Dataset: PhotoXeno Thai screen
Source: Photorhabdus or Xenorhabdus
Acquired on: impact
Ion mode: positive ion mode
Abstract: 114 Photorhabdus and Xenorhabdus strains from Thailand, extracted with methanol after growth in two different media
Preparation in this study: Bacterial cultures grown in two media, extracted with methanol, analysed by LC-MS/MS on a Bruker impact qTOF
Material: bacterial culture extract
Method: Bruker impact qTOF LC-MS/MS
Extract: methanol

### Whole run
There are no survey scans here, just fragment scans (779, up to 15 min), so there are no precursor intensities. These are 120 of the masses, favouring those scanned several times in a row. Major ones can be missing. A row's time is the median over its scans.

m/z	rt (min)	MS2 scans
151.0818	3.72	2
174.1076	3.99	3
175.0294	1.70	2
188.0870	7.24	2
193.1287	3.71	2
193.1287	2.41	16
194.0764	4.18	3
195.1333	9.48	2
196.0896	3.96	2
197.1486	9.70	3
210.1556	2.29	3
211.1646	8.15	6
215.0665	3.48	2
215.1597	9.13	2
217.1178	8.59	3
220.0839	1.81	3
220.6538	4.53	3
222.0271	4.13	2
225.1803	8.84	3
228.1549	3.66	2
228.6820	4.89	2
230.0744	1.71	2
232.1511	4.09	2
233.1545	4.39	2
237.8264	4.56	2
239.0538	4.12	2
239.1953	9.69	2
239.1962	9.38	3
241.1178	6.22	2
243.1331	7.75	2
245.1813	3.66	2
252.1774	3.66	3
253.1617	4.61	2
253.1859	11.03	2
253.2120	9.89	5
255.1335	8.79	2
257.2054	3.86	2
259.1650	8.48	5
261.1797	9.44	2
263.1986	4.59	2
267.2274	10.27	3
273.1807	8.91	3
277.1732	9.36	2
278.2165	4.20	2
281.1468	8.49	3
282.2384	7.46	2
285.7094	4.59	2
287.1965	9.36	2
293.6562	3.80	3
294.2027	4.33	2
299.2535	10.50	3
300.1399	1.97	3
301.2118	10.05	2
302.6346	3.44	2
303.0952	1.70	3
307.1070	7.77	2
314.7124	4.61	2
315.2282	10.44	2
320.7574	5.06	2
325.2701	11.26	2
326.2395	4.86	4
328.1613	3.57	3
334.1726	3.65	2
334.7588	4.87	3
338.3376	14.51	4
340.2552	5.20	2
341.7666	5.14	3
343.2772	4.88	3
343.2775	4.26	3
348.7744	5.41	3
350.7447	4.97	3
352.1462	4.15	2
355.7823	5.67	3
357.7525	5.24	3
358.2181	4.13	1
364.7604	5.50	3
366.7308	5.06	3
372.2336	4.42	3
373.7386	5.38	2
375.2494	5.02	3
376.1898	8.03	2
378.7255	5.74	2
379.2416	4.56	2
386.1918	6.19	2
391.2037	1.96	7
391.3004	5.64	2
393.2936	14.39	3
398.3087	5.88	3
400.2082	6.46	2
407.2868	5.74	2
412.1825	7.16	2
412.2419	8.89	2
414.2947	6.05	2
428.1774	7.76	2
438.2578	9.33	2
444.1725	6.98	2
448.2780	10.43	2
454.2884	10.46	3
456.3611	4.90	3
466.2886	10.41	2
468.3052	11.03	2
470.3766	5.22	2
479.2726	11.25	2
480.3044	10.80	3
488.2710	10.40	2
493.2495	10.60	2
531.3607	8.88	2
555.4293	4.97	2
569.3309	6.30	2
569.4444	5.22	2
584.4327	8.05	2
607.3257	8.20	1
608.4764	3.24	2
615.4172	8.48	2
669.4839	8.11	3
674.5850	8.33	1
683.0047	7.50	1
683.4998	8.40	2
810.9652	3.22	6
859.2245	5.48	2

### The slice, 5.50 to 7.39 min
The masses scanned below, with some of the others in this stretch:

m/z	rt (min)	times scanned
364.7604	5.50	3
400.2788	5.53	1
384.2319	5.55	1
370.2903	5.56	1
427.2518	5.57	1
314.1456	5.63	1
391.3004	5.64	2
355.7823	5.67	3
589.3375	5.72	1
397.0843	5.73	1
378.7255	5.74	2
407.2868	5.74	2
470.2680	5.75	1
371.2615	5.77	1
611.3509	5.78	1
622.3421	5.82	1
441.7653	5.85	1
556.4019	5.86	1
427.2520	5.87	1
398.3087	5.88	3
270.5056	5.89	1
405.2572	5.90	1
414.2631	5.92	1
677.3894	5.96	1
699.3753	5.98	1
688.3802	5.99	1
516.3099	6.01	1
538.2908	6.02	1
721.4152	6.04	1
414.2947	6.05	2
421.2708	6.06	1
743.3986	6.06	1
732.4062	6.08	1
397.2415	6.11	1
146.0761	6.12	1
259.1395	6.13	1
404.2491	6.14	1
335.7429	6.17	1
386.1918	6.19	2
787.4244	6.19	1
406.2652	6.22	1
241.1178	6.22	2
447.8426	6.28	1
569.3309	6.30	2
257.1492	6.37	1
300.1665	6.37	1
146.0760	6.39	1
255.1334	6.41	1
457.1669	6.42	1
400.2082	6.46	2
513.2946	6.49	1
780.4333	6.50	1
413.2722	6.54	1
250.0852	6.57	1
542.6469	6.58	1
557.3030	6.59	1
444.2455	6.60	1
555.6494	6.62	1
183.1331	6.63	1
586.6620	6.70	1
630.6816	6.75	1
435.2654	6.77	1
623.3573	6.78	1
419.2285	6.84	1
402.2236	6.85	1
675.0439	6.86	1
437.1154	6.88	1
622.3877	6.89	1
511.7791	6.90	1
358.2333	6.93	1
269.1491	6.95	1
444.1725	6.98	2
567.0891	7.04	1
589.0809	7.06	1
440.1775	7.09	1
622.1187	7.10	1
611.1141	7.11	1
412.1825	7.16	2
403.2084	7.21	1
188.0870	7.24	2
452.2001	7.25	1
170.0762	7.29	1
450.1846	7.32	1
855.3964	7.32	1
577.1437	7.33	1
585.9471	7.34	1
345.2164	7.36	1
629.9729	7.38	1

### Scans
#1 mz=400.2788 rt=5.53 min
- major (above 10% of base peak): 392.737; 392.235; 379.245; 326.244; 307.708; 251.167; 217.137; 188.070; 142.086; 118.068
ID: Unassigned.

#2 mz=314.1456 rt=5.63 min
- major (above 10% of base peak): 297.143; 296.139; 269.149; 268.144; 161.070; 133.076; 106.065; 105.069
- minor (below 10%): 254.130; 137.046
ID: Tentative formulas, best first: C17H20N3O3+ 0.10.

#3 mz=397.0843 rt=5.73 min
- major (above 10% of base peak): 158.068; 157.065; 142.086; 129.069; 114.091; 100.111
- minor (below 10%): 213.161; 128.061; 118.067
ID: Best ion formula, uncertain: C17H21N2O5S2+. Confidence 0.61.
Possible structures for C17H20N2O5S2 [M+H]+ (probability): NC(CSSCC(NC(=O)C=CC=Cc1ccccc1)C(=O)O)C(=O)O (in silico), p=0.16; other, p=0.84
Peak formulas, by exact mass: 100.111: C6H14N+; 114.091: C6H12NO+; 118.067: C5H12NS+; 129.069: C10H9+; 142.086: C7H12NO2+; 157.065: C11H9O+

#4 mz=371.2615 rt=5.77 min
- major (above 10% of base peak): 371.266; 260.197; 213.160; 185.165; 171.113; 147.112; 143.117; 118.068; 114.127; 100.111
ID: Tentative formulas, best first: C18H35N4O4+ 0.14. Low-mass fragments fit 114.127 C7H16N+, 100.111 C6H14N+.

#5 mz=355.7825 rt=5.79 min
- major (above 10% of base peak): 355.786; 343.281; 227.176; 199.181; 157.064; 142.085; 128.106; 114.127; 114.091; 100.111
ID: Low-mass fragments fit 114.127 C7H16N+, 100.111 C6H14N+.

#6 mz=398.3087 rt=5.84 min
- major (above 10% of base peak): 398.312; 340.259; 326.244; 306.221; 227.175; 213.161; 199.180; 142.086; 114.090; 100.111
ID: Low-mass fragments fit 100.111 C6H14N+.

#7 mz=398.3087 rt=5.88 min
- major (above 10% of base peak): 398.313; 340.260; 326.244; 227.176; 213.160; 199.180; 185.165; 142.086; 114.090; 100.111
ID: Low-mass fragments fit 100.111 C6H14N+.

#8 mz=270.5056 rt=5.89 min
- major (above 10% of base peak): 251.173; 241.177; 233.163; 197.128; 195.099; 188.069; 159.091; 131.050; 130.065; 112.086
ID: Unassigned.

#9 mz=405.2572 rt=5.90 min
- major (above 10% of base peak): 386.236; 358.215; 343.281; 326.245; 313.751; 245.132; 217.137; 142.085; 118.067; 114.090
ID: No annotation.

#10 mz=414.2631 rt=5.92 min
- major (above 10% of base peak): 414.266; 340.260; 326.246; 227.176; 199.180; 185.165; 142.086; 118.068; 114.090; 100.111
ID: Losses from the precursor: C2H2O3 to 340.260. Low-mass fragments fit 100.111 C6H14N+.

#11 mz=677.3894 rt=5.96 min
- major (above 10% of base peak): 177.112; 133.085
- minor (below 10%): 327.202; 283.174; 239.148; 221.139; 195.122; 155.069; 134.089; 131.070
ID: Tentative formulas, best first: C37H57O11+ 0.12.

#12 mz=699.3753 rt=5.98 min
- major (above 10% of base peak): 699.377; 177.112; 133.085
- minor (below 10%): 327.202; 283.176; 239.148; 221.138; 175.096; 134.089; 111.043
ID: Tentative formulas, best first: C32H59O16+ 0.33.

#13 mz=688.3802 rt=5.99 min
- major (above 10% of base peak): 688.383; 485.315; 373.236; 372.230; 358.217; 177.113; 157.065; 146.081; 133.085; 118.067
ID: Tentative formulas, best first: C41H54NO8+ 0.10.

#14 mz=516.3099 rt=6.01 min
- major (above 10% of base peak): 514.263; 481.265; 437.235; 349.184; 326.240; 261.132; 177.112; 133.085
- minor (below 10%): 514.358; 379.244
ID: Tentative formulas, best first: C26H46NO9+ 0.11.

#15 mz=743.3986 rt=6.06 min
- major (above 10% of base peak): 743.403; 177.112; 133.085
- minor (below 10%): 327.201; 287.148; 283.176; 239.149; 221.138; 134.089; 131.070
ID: Tentative formulas, best first: C41H59O12+ 0.10.

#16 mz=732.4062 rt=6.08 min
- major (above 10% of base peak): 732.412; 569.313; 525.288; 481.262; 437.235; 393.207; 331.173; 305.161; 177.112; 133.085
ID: Tentative formulas, best first: C43H58NO9+ 0.10.

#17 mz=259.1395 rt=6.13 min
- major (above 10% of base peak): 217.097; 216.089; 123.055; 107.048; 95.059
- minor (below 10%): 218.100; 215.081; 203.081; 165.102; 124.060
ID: Tentatively lumizinone A, CC(C)Cc1ncc(Cc2ccc(O)cc2)[nH]c1=O (C15H18N2O2, [M+H]+). This scan alone may not settle the call. Confidence 0.66.
Possible structures for C15H18N2O2 [M+H]+ (probability): lumizinone A, CC(C)Cc1ncc(Cc2ccc(O)cc2)[nH]c1=O, p=0.66; other, p=0.34
Peak formulas, by exact mass: 95.059: C5H7N2+; 107.048: C7H7O+; 123.055: C6H7N2O+; 165.102: C9H13N2O+ (loss of C6H6O); 203.081: C11H11N2O2+ (loss of C4H8); 215.081: C12H11N2O2+ (loss of C3H8); 217.097: C12H13N2O2+ (loss of C3H6)

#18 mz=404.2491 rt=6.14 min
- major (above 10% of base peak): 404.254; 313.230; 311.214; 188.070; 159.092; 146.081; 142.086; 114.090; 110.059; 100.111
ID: Low-mass fragments fit 100.111 C6H14N+.

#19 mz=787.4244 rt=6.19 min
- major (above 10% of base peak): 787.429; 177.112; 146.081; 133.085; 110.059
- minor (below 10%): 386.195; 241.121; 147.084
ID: Best ion formula, uncertain: C36H67O18+. This scan alone may not settle the call.

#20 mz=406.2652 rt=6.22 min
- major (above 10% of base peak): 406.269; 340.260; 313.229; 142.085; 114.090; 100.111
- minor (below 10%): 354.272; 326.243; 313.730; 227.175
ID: Low-mass fragments fit 100.111 C6H14N+.

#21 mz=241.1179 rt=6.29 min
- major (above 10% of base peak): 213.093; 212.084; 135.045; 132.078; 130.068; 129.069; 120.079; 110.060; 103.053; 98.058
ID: Tentative formulas, best first: C11H17N2O4+ 0.13.

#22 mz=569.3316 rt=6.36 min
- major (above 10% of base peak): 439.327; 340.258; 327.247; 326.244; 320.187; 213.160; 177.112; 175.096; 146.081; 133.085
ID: Best ion formula, uncertain: C31H45N4O6+. Another ion of the same compound would help confirm this. Confidence 0.66.
Peak formulas, by exact mass: 146.081: C6H12NO3+

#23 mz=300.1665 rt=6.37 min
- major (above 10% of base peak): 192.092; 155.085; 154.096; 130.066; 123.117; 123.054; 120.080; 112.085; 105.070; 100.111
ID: Low-mass fragments fit 123.117 C9H15+, 100.111 C6H14N+.

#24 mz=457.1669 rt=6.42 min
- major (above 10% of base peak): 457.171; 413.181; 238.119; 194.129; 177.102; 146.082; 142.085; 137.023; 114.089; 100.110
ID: Losses from the precursor: CO2 to 413.181. Low-mass fragments fit 100.110 C6H14N+.

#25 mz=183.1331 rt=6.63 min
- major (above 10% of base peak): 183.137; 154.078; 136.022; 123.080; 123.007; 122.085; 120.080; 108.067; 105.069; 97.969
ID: Not annotated.

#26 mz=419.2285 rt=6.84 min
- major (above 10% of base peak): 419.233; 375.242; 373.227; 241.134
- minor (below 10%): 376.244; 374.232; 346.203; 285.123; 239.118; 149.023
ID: C26H31N2O3+; most likely C26H30N2O3 as [M+H]+. No structure assigned. Confidence 0.72.
Peak formulas, by exact mass: 149.023: C8H5O3+; 239.118: C15H15N2O+; 241.134: C15H17N2O+; 373.227: C25H29N2O+ (loss of CH2O2); 375.242: C25H31N2O+ (loss of CO2); 419.233: C26H31N2O3+ (precursor)

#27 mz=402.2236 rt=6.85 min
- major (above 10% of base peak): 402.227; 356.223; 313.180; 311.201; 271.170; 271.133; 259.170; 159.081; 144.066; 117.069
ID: Best ion formula, uncertain: C23H32NO5+. Confidence 0.77.
Possible structures (probability): CC12CCC3C(CCC4=CC(O)CCC43C=NO)C1(O)CCC2C1=CC(=O)OC1 as [M+H]+, p=0.20; O=C1OC(O)C=C1C1CC=C(CCCCCC=CCc2ccccc2)C(O)O1 as [M+NH4]+, p=0.04; other, p=0.76
Peak formulas, by exact mass: 117.069: C9H9+; 144.066: C6H10NO3+; 159.081: C11H11O+; 259.170: C17H23O2+; 271.133: C17H19O3+; 271.170: C18H23O2+; 311.201: C21H27O2+ (loss of C2H5NO3); 313.180: C20H25O3+ (loss of C3H7NO2); 356.223: C22H30NO3+ (loss of CH2O2); 402.227: C23H32NO5+ (precursor)

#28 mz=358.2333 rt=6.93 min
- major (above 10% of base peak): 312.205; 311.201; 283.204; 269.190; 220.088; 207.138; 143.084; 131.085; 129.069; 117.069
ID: Tentative formulas, best first: C22H32NO3+ 0.43. Losses from the precursor: C2H5NO2 to 283.204.

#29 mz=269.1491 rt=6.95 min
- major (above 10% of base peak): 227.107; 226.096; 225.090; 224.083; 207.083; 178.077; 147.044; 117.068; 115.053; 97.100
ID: Low-mass fragments fit 97.100 C7H13+.

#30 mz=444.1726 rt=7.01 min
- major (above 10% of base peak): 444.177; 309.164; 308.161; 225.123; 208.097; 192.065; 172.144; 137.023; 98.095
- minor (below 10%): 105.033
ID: [M+H]+ of C22H25N3O7, probably Photobactin, CC1OC(c2cccc(O)c2O)=NC1C(=O)NCCCCNC(=O)c1cccc(O)c1O. Confidence 0.75.
Possible structures for C22H25N3O7 [M+H]+ (probability): Photobactin, CC1OC(c2cccc(O)c2O)=NC1C(=O)NCCCCNC(=O)c1cccc(O)c1O, p=0.75; other, p=0.25
Peak formulas, by exact mass: 98.095: C6H12N+; 105.033: C7H5O+ benzoyl; 137.023: C7H5O3+ from *C(=O)c1cccc(O)c1O; 172.144: C8H18N3O+; 192.065: C10H10NO3+; 208.097: C11H14NO3+ from *CCCCNC(=O)c1cccc(O)c1O; 225.123: C11H17N2O3+ from *NCCCCNC(=O)c1cccc(O)c1O; 444.177: C22H26N3O7+ (precursor)

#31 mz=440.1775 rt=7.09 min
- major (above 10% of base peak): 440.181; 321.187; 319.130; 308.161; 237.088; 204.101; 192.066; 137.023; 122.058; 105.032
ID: Tentative formulas, best first: C23H26N3O6+ 0.15.

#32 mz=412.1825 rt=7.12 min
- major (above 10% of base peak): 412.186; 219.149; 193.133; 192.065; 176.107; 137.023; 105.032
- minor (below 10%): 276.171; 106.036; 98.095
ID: C22H26N3O5+; most likely C22H25N3O5 as [M+H]+. No structure assigned. Confidence 0.83.
Possible structures for C22H25N3O5 [M+H]+ (probability): CC1OC(c2cccc(O)c2O)=NC1C(=O)NCCCCNC(=O)c1ccccc1 (in silico), p=0.22; other, p=0.78
Peak formulas, by exact mass: 98.095: C6H12N+; 105.032: C7H5O+; 137.023: C7H5O3+; 176.107: C11H14NO+; 192.065: C10H10NO3+; 193.133: C11H17N2O+; 219.149: C13H19N2O+; 412.186: C22H26N3O5+ (precursor)

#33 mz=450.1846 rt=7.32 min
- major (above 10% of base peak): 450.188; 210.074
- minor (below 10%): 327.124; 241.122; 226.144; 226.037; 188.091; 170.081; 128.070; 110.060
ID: Tentative formulas, best first: C21H28N3O8+ 0.12.

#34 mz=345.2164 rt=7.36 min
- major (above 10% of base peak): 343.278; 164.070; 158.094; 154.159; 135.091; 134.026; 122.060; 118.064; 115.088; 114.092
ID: Low-mass fragments fit 154.159 C10H20N+, 115.088 C5H11N2O+.

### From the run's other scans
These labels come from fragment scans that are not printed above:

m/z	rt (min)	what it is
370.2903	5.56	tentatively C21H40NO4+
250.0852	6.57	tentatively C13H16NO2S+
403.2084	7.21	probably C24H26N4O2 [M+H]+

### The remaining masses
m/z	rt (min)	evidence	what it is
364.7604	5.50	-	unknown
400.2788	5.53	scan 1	unknown
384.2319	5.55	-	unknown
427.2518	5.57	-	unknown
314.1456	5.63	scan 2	unknown
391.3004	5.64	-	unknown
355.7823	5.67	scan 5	unknown
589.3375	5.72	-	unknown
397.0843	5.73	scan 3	tentatively C17H21N2O5S2+
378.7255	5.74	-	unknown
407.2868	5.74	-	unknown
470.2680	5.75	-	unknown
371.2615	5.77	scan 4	unknown
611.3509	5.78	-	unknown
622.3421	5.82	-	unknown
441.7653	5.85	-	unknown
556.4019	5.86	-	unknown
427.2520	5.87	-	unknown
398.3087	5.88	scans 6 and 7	unknown
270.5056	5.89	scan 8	unknown
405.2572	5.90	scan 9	unknown
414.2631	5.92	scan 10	unknown
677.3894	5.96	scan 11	unknown
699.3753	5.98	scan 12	unknown
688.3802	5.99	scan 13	unknown
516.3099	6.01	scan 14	unknown
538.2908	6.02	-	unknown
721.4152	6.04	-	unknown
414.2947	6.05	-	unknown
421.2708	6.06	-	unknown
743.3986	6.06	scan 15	unknown
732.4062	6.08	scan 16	unknown
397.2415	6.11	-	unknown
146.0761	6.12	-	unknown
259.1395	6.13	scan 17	tentatively lumizinone A, C15H18N2O2 [M+H]+
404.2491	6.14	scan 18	unknown
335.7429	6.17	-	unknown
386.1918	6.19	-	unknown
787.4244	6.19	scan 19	tentatively C36H67O18+
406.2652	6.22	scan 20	unknown
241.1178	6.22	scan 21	unknown
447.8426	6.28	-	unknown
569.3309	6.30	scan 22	tentatively C31H45N4O6+
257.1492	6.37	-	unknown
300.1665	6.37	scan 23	unknown
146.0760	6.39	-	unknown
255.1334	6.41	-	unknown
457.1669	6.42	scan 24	unknown
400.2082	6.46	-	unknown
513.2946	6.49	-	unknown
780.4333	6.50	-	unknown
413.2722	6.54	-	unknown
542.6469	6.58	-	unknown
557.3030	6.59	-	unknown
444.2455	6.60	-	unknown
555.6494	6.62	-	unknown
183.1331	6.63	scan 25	unknown
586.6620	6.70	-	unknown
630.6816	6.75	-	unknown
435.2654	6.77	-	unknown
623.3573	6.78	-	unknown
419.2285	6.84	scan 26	probably C26H30N2O3 [M+H]+
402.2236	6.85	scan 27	tentatively C23H32NO5+
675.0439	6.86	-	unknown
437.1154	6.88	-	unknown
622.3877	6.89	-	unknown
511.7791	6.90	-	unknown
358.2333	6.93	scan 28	unknown
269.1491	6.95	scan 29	unknown
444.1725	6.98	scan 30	likely Photobactin, C22H25N3O7 [M+H]+
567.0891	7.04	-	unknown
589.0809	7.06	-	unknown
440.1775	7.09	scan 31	unknown
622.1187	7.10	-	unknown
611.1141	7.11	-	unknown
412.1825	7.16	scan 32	probably C22H25N3O5 [M+H]+
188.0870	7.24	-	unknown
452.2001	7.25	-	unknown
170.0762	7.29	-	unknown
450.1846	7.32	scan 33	unknown
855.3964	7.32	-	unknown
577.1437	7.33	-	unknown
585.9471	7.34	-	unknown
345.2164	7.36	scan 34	unknown
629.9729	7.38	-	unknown